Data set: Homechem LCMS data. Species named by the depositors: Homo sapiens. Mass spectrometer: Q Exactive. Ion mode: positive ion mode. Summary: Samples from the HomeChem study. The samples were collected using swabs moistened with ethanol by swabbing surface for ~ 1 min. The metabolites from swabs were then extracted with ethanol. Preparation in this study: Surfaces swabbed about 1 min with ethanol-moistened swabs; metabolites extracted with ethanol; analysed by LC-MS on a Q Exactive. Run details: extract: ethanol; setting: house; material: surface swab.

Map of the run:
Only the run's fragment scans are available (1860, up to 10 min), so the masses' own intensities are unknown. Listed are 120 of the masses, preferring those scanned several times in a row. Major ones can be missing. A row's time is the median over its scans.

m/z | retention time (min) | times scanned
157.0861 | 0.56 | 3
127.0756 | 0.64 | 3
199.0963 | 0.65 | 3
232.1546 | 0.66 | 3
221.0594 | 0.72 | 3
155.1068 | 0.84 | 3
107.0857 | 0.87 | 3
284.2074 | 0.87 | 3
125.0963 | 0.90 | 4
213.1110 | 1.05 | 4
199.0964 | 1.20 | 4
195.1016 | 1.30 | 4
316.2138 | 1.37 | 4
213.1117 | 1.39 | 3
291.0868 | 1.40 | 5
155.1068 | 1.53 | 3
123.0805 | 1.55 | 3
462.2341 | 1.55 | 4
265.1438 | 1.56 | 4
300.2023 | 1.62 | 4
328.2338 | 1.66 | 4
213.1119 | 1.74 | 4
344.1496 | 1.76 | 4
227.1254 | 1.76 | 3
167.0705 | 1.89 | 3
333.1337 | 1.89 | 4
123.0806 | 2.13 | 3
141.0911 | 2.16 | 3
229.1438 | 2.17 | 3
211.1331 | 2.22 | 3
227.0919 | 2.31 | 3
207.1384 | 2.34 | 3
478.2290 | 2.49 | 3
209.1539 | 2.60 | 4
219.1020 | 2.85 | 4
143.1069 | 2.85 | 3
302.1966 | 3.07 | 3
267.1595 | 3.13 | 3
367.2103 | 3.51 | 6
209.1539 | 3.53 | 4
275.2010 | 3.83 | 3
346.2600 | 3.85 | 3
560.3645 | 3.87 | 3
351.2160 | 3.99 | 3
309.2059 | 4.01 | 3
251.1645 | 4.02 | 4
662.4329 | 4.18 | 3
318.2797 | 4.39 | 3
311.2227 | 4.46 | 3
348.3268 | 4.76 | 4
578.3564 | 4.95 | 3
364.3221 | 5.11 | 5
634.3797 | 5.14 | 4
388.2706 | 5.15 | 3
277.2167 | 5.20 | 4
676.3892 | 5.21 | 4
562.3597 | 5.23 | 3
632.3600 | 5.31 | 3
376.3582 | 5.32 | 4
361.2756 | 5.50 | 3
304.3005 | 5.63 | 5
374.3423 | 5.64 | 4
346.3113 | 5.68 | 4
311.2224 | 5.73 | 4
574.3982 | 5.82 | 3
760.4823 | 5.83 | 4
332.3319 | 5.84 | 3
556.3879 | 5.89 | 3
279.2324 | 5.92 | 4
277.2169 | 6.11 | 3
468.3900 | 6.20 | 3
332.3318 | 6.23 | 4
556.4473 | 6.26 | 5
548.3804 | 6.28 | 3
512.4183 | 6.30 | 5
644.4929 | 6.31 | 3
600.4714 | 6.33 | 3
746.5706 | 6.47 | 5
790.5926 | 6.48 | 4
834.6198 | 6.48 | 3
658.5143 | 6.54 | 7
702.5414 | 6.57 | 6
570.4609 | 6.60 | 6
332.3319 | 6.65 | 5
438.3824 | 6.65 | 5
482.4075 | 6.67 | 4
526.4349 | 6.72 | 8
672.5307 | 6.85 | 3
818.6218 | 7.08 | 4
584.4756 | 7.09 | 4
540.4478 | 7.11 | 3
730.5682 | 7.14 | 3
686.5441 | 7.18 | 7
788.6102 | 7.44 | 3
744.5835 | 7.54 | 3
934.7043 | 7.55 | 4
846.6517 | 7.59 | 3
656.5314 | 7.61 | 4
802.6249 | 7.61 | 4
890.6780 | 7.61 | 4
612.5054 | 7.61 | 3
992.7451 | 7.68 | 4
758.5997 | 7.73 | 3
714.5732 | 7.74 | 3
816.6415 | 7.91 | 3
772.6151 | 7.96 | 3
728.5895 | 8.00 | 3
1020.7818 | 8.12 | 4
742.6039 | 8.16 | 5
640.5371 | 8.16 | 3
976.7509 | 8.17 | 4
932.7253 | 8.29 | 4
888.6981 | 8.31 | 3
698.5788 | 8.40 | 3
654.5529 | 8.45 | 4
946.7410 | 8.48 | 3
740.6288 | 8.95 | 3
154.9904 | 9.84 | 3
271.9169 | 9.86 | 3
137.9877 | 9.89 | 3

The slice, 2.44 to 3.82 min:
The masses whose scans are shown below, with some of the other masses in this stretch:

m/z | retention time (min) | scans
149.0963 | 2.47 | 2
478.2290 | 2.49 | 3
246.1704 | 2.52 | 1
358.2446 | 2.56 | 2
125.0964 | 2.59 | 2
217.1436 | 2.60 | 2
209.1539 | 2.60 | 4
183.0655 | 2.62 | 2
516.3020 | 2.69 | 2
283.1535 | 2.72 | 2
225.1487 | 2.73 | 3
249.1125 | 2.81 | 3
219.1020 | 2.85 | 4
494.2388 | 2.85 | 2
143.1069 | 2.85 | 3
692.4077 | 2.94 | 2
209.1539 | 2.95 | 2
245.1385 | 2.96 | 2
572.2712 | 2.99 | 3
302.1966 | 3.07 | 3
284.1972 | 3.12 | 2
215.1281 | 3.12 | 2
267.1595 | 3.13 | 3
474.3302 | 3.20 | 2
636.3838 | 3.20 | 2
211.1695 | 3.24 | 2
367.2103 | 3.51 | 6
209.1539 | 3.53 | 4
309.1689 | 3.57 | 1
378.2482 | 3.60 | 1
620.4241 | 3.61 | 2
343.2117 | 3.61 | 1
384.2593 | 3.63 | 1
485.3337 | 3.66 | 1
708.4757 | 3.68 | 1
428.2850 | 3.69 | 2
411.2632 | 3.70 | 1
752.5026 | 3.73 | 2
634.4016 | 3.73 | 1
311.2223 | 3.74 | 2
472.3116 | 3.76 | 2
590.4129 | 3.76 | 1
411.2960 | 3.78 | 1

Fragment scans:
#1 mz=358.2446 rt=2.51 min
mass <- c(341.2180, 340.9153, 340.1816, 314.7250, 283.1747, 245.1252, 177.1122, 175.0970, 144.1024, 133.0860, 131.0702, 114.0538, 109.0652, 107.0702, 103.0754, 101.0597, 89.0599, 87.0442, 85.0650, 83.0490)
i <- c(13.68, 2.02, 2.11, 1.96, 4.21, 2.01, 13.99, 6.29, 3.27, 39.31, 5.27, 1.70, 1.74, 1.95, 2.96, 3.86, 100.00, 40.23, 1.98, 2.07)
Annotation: Likely formula C15H32O8 ([M+NH4]+, ion C15H36NO8+). Likely class: Organooxygen compounds.
Peaks:
87.0442: C4H7O2+
89.0599: C4H9O2+
131.0702: C6H11O3+
133.0860: C6H13O3+
175.0970: C8H15O4+
177.1122: C8H17O4+
283.1747: C12H27O7+ (C3H9NO lost)
341.2180: C15H33O8+ (NH3 lost)

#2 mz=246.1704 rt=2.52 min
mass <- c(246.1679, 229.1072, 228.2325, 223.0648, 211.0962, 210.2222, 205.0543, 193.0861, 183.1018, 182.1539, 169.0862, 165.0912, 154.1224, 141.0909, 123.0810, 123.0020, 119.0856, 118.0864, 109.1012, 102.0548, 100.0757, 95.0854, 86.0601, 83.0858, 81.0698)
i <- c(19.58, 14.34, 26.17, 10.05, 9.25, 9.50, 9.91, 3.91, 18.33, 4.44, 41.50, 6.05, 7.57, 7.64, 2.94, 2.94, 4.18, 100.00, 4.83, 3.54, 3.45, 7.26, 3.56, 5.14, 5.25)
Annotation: Ion formula C12H24NO4+; adduct and structure open. Likely class: Carboxylic acids and derivatives.
Peaks:
81.0698: C6H9+
83.0858: C6H11+
95.0854: C7H11+
109.1012: C8H13+
118.0864: C5H12NO2+
119.0856: C9H11+
141.0909: C8H13O2+
154.1224: C9H16NO+ (C3H8O3 lost)
165.0912: C10H13O2+
169.0862: C9H13O3+
182.1539: C11H20NO+ (CH2O2 + H2O lost)
183.1018: C10H15O3+
246.1679: C12H24NO4+ (precursor)

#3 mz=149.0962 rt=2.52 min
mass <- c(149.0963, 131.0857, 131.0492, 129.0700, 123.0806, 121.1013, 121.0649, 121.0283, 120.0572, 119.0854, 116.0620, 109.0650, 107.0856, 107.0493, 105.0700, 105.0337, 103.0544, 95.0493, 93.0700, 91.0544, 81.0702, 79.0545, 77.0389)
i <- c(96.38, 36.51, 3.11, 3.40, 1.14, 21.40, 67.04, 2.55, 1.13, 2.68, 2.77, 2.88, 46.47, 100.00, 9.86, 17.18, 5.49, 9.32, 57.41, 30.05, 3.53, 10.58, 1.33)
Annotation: Ion formula C10H13O+; adduct and structure open.
Peaks:
79.0545: C6H7+ (C4H6O lost)
91.0544: C7H7+ (C3H6O lost)
93.0700: C7H9+ (C3H4O lost)
95.0493: C6H7O+ (C4H6 lost)
103.0544: C8H7+ (C2H6O lost)
105.0337: C7H5O+ (C3H8 lost)
105.0700: C8H9+ (C2H4O lost)
107.0493: C7H7O+ (C3H6 lost)
107.0856: C8H11+ (C2H2O lost)
121.0649: C8H9O+ (C2H4 lost)
121.1013: C9H13+ (CO lost)
131.0857: C10H11+ (H2O lost)
149.0963: C10H13O+ (precursor)

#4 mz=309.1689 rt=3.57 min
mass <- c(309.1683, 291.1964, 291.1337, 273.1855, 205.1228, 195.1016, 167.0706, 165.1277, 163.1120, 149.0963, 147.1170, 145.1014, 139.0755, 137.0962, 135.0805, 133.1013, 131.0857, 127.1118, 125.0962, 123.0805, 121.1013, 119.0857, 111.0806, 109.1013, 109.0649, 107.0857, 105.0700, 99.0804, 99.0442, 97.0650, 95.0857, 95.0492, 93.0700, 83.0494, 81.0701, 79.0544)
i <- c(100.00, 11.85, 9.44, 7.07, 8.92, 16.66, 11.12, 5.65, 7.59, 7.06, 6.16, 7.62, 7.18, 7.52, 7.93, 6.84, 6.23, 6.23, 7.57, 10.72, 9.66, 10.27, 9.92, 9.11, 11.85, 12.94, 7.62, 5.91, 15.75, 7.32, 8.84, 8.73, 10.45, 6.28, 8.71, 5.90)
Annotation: Ion formula probably C17H25O5+. May be an in-source fragment.
Peaks:
79.0544: C6H7+
81.0701: C6H9+
83.0494: C5H7O+
93.0700: C7H9+
95.0492: C6H7O+
95.0857: C7H11+
97.0650: C6H9O+
99.0442: C5H7O2+
99.0804: C6H11O+
105.0700: C8H9+
107.0857: C8H11+
109.0649: C7H9O+
109.1013: C8H13+
111.0806: C7H11O+
119.0857: C9H11+
121.1013: C9H13+
123.0805: C8H11O+
125.0962: C8H13O+
127.1118: C8H15O+
131.0857: C10H11+
133.1013: C10H13+
135.0805: C9H11O+
137.0962: C9H13O+
139.0755: C8H11O2+
145.1014: C11H13+
147.1170: C11H15+
149.0963: C10H13O+
163.1120: C11H15O+
165.1277: C11H17O+
167.0706: C9H11O3+
195.1016: C11H15O3+
205.1228: C13H17O2+
309.1683: C17H25O5+ (precursor)

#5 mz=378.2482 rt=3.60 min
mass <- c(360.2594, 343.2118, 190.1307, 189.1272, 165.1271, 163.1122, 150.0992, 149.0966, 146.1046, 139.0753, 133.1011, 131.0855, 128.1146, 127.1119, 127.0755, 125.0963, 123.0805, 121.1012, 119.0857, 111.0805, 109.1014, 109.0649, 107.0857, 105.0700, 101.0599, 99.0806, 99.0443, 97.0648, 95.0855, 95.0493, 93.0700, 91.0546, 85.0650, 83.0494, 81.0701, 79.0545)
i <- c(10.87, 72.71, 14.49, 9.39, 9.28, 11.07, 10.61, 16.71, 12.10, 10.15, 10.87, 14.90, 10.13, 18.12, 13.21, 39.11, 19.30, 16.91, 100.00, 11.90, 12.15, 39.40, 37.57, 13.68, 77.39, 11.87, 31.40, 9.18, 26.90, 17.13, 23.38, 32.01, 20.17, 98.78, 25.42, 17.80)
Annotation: Likely formula C18H32O7 ([M+NH4]+, ion C18H36NO7+).
Peaks:
79.0545: C6H7+
81.0701: C6H9+
83.0494: C5H7O+
85.0650: C5H9O+
91.0546: C7H7+
93.0700: C7H9+
95.0493: C6H7O+
95.0855: C7H11+
97.0648: C6H9O+
99.0443: C5H7O2+
99.0806: C6H11O+
101.0599: C5H9O2+
105.0700: C8H9+
107.0857: C8H11+
109.0649: C7H9O+
109.1014: C8H13+
111.0805: C7H11O+
119.0857: C9H11+
121.1012: C9H13+
123.0805: C8H11O+
125.0963: C8H13O+
127.0755: C7H11O2+
127.1119: C8H15O+
131.0855: C10H11+
133.1011: C10H13+
139.0753: C8H11O2+
149.0966: C10H13O+
163.1122: C11H15O+
165.1271: C11H17O+
189.1272: C13H17O+
343.2118: C18H31O6+ (H2O + NH3 lost)

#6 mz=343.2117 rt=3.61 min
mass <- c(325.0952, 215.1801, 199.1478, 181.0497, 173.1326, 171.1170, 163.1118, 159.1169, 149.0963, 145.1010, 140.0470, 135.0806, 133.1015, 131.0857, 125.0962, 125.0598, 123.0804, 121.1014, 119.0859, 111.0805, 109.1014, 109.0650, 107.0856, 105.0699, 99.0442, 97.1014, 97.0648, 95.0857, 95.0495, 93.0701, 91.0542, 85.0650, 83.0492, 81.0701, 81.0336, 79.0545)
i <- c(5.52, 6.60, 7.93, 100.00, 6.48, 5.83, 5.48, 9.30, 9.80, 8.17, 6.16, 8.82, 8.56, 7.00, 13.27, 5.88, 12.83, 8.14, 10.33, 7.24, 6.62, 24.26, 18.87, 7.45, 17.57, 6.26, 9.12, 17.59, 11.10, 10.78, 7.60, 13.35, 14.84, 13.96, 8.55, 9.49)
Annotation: Comes out with scan 5, and the two masses fit one molecule, C18H32O7, as [M+NH4]+ there and [M+H-H2O]+ here. So this ion is probably C18H31O6+.
Peaks:
79.0545: C6H7+
81.0336: C5H5O+
81.0701: C6H9+
83.0492: C5H7O+
85.0650: C5H9O+
91.0542: C7H7+
93.0701: C7H9+
95.0495: C6H7O+
95.0857: C7H11+
97.0648: C6H9O+
97.1014: C7H13+
99.0442: C5H7O2+
105.0699: C8H9+
107.0856: C8H11+
109.0650: C7H9O+
109.1014: C8H13+
111.0805: C7H11O+
119.0859: C9H11+
121.1014: C9H13+
123.0804: C8H11O+
125.0598: C7H9O2+
125.0962: C8H13O+
131.0857: C10H11+
133.1015: C10H13+
135.0806: C9H11O+
145.1010: C11H13+
149.0963: C10H13O+
159.1169: C12H15+
163.1118: C11H15O+
171.1170: C13H15+
173.1326: C13H17+
181.0497: C9H9O4+
199.1478: C15H19+
215.1801: C16H23+

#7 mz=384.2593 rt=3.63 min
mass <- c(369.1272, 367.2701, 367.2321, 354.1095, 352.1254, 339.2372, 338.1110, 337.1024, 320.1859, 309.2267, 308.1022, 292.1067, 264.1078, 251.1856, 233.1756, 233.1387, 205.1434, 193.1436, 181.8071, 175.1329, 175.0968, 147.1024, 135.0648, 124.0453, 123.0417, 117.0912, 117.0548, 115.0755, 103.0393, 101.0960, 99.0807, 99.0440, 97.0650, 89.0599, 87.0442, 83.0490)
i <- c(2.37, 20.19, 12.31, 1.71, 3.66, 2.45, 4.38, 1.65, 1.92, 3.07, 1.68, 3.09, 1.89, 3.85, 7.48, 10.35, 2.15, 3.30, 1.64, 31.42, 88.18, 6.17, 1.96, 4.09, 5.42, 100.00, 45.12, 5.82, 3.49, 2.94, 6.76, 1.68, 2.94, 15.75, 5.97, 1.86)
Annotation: Likely formula C17H34O8 ([M+NH4]+, ion C17H38NO8+).
Peaks:
87.0442: C4H7O2+
89.0599: C4H9O2+
99.0807: C6H11O+
115.0755: C6H11O2+
117.0548: C5H9O3+
117.0912: C6H13O2+
147.1024: C7H15O3+
175.0968: C8H15O4+
175.1329: C9H19O3+
233.1756: C12H25O4+
367.2321: C17H35O8+ (NH3 lost)

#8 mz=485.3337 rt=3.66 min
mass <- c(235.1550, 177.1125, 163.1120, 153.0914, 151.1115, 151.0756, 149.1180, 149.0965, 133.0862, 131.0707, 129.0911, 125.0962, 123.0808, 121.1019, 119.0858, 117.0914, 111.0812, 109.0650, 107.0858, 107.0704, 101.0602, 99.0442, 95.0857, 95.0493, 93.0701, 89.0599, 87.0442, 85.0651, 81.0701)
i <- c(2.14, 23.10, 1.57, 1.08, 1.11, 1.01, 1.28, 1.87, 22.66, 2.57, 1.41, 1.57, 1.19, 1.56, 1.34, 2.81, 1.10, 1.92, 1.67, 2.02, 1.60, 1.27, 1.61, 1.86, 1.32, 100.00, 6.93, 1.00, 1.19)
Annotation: Ion formula C23H49O10+; adduct and structure open. Likely class: Organooxygen compounds.
Peaks:
87.0442: C4H7O2+
89.0599: C4H9O2+
133.0862: C6H13O3+
177.1125: C8H17O4+

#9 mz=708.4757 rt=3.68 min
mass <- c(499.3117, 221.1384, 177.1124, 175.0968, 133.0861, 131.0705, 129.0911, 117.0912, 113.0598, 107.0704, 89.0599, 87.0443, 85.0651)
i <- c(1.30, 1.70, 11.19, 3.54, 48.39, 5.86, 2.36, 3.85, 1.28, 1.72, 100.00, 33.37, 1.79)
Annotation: Likely formula C32H66O15 ([M+NH4]+, ion C32H70NO15+). Likely class: Organooxygen compounds.
Peaks:
87.0443: C4H7O2+
89.0599: C4H9O2+
131.0705: C6H11O3+
133.0861: C6H13O3+
177.1124: C8H17O4+

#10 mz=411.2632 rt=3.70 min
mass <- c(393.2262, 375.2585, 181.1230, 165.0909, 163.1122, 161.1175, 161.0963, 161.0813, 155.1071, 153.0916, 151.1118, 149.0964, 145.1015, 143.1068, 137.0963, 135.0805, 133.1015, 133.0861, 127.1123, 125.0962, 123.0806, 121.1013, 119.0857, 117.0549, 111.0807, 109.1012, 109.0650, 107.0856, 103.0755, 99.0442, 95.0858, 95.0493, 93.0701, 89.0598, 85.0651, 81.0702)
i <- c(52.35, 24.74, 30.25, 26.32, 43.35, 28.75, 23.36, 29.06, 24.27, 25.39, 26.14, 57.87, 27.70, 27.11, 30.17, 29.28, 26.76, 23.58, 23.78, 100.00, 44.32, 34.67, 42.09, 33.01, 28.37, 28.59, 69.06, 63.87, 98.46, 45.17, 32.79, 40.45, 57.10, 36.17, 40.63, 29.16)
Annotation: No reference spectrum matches. No formula scored well. Small ions: 163.1122 C11H15O+, 161.1175 C8H17O3+, 161.0813 C7H13O4+, 155.1071 C9H15O2+, 153.0916 C9H13O2+, 151.1118 C10H15O+, 149.0964 C10H13O+, 145.1015 C11H13+, 143.1068 C8H15O2+, 137.0963 C9H13O+, 135.0805 C9H11O+, 133.1015 C10H13+, 133.0861 C6H13O3+, 127.1123 C8H15O+, 125.0962 C8H13O+, 123.0806 C8H11O+, 121.1013 C9H13+, 119.0857 C9H11+, 117.0549 C5H9O3+, 111.0807 C7H11O+, 109.1012 C8H13+, 109.0650 C7H9O+, 107.0856 C8H11+, 103.0755 C5H11O2+, 99.0442 C5H7O2+, 95.0858 C7H11+, 95.0493 C6H7O+, 93.0701 C7H9+, 89.0598 C4H9O2+, 85.0651 C5H9O+, 81.0702 C6H9+.

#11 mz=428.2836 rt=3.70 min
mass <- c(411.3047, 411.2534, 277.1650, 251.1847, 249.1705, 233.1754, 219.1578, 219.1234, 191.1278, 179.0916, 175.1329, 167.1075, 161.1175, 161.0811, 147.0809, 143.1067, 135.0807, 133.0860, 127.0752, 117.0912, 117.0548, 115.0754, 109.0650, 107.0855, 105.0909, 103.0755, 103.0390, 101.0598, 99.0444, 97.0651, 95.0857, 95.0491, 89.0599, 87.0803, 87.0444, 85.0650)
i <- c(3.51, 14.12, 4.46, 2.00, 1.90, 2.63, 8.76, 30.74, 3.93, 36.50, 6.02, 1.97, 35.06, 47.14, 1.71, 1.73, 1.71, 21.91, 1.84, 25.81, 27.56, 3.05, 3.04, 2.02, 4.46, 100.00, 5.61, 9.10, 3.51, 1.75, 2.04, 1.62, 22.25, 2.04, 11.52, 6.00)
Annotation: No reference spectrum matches. No formula scored well. Small ions: 161.1175 C8H17O3+, 161.0811 C7H13O4+, 133.0860 C6H13O3+, 117.0912 C6H13O2+, 117.0548 C5H9O3+, 103.0755 C5H11O2+, 103.0390 C4H7O3+, 101.0598 C5H9O2+, 89.0599 C4H9O2+, 87.0444 C4H7O2+, 85.0650 C5H9O+.

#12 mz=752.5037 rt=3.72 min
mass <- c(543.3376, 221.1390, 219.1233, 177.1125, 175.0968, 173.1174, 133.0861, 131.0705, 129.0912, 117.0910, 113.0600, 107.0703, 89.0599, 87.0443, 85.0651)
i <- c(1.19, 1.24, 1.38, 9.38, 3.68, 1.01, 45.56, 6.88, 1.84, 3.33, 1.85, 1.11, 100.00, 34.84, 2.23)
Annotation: Likely formula C34H70O16 ([M+NH4]+, ion C34H74NO16+). Likely class: Organooxygen compounds.
Peaks:
87.0443: C4H7O2+
89.0599: C4H9O2+
131.0705: C6H11O3+
133.0861: C6H13O3+
177.1125: C8H17O4+

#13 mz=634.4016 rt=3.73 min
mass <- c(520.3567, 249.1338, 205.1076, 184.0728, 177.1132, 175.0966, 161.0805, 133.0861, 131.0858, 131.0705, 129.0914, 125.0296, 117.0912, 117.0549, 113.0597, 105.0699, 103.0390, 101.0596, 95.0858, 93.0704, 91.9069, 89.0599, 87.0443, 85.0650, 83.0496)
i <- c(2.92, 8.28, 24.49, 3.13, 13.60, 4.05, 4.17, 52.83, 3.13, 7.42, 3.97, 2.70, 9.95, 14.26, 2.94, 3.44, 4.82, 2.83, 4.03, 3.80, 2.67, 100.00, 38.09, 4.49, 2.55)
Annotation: Likely formula C28H56O14 ([M+NH4]+, ion C28H60NO14+).
Peaks:
85.0650: C5H9O+
87.0443: C4H7O2+
89.0599: C4H9O2+
95.0858: C7H11+
103.0390: C4H7O3+
117.0549: C5H9O3+
117.0912: C6H13O2+
131.0705: C6H11O3+
133.0861: C6H13O3+
161.0805: C7H13O4+
175.0966: C8H15O4+
177.1132: C8H17O4+
205.1076: C9H17O5+
249.1338: C11H21O6+
Chance of each structure:
CC(C)(C)OC(=O)COCCOCCOCCOCCOCCOCCOCCOCCOCCOCCOCCO as [M+NH4]+ (0.10)
NCCOCCOCCOCCOCCOCCOCCOCCOCCOCCOCCOCCOCCOCCO as [M+H]+ (0.05)
C=COCCOCCOCCOCCOCCOCCOCCOCCOCCOCCOCCOCCOCCO as [M+NH4]+ (in silico) (0.05)
not listed (0.80)

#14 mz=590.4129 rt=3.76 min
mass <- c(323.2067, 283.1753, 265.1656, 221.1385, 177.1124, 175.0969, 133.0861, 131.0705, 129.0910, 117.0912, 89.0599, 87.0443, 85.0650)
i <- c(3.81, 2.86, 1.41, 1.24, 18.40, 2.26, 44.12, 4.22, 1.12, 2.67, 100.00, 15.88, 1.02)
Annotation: Likely formula C27H56O12 ([M+NH4]+, ion C27H60NO12+). Likely class: Organooxygen compounds.
Peaks:
87.0443: C4H7O2+
89.0599: C4H9O2+
131.0705: C6H11O3+
133.0861: C6H13O3+
177.1124: C8H17O4+
Chance of each structure for C27H56O12 [M+NH4]+:
CC(CO)OCC(C)OCC(C)OCC(C)OCC(C)OCCOCCOCCOCCOCCOCCO (in silico) (0.13)
CCC(C)COCCOCCOCCOCCOCCOCCOCCOCCOCCOCCOCCO (0.07)
CCCCCOCCOCCOCCOCCOCCOCCOCCOCCOCCOCCOCCO (0.03)
not listed (0.77)

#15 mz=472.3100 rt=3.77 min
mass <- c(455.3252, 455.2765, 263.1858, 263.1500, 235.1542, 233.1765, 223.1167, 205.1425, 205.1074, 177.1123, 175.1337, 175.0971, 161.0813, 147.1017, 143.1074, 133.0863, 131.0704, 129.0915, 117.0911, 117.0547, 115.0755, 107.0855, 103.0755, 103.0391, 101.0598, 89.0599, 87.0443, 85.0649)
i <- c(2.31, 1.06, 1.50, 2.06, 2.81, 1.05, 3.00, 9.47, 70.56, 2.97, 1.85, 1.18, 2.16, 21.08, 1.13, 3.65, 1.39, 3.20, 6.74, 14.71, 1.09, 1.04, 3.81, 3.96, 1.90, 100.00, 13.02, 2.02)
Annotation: Likely formula C21H42O10 ([M+NH4]+, ion C21H46NO10+). This scan alone may not settle the call.
Peaks:
87.0443: C4H7O2+
89.0599: C4H9O2+
117.0547: C5H9O3+
117.0911: C6H13O2+
147.1017: C7H15O3+
205.1074: C9H17O5+

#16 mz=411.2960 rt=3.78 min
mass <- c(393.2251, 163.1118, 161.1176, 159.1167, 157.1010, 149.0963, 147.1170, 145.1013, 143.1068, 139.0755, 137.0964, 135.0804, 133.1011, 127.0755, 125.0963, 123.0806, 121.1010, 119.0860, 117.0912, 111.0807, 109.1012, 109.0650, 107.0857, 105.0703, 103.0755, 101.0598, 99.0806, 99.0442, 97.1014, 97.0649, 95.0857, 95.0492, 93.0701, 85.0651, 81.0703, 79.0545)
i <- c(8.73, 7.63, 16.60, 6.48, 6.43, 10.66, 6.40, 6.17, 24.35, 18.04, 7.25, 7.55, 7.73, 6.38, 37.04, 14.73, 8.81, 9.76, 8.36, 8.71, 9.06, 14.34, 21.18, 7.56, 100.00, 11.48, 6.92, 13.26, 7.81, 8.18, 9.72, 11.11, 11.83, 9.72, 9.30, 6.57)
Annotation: Likely formula C20H42O8 ([M+H]+, ion C20H43O8+). This scan alone may not settle the call.
Peaks:
79.0545: C6H7+
81.0703: C6H9+
85.0651: C5H9O+
93.0701: C7H9+
95.0492: C6H7O+
95.0857: C7H11+
97.0649: C6H9O+
97.1014: C7H13+
99.0442: C5H7O2+
99.0806: C6H11O+
101.0598: C5H9O2+
103.0755: C5H11O2+
105.0703: C8H9+
107.0857: C8H11+
109.0650: C7H9O+
109.1012: C8H13+
111.0807: C7H11O+
117.0912: C6H13O2+
119.0860: C9H11+
121.1010: C9H13+
123.0806: C8H11O+
125.0963: C8H13O+
127.0755: C7H11O2+
133.1011: C10H13+
135.0804: C9H11O+
137.0964: C9H13O+
139.0755: C8H11O2+
143.1068: C8H15O2+
145.1013: C11H13+
147.1170: C11H15+
149.0963: C10H13O+
157.1010: C12H13+
159.1167: C12H15+
161.1176: C8H17O3+
163.1118: C11H15O+
Chance of each structure for C20H42O8 [M+H]+:
CC(O)COC(C)COC(C)COC(C)COC(C)COC(C)COCCO (in silico) (0.05)
CC(CO)OCC(C)OCC(C)OCC(C)OCC(C)OCC(C)OCCO (in silico) (0.04)
CCOCC(O)COC(C)COC(C)COC(C)COC(C)COC(C)CO (0.03)
not listed (0.88)

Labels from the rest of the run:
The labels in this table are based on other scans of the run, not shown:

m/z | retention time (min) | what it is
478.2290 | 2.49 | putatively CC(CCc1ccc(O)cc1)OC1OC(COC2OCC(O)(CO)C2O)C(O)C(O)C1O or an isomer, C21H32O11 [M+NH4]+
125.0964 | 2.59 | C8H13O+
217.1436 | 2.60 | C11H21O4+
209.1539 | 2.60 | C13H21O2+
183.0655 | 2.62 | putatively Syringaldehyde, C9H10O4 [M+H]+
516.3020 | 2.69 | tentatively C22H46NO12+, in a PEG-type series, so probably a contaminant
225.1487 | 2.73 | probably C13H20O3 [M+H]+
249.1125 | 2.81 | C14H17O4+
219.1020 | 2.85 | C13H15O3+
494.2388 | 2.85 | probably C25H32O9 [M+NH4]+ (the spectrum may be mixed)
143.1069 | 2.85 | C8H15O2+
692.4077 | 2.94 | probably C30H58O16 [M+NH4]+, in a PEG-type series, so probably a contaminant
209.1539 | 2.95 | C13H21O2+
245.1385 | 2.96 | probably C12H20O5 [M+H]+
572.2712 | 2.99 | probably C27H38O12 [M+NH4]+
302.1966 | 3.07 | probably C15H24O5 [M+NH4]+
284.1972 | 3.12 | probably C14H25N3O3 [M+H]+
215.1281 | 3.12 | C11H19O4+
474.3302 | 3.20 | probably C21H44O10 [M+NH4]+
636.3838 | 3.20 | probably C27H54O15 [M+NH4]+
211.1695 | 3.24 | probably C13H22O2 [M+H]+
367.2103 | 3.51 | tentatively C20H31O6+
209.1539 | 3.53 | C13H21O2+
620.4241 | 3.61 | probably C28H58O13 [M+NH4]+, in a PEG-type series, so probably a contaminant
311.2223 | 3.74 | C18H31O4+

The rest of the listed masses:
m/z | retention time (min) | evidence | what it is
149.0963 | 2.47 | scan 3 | C10H13O+
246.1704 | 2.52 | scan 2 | C12H24NO4+
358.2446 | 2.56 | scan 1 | probably C15H32O8 [M+NH4]+
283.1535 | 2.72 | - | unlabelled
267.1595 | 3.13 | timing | probably [M+H-H2O]+ of the molecule that gives 302.1966 (C15H24O5)
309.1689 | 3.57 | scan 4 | tentatively C17H25O5+
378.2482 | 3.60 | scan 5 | probably C18H32O7 [M+NH4]+
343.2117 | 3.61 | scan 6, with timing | probably [M+H-H2O]+ of the molecule that gives 378.2482 (C18H32O7)
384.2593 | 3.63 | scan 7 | probably C17H34O8 [M+NH4]+
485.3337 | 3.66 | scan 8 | C23H49O10+
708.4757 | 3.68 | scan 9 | probably C32H66O15 [M+NH4]+, in a PEG-type series, so probably a contaminant
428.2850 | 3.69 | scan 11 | unlabelled
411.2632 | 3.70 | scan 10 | unlabelled
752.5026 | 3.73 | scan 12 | probably C34H70O16 [M+NH4]+, in a PEG-type series, so probably a contaminant
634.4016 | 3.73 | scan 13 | probably C28H56O14 [M+NH4]+, in a PEG-type series, so probably a contaminant
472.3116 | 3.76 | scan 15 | probably C21H42O10 [M+NH4]+
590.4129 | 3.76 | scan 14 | probably C27H56O12 [M+NH4]+, in a PEG-type series, so probably a contaminant
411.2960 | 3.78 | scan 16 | probably C20H42O8 [M+H]+

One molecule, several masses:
- At 3.07 min, 2 masses probably come from one molecule, C15H24O5: 302.1966 [M+NH4]+ and 267.1595 [M+H-H2O]+.
- At 3.60 min, 2 masses probably come from one molecule, C18H32O7: 378.2482 [M+NH4]+ and 343.2117 [M+H-H2O]+.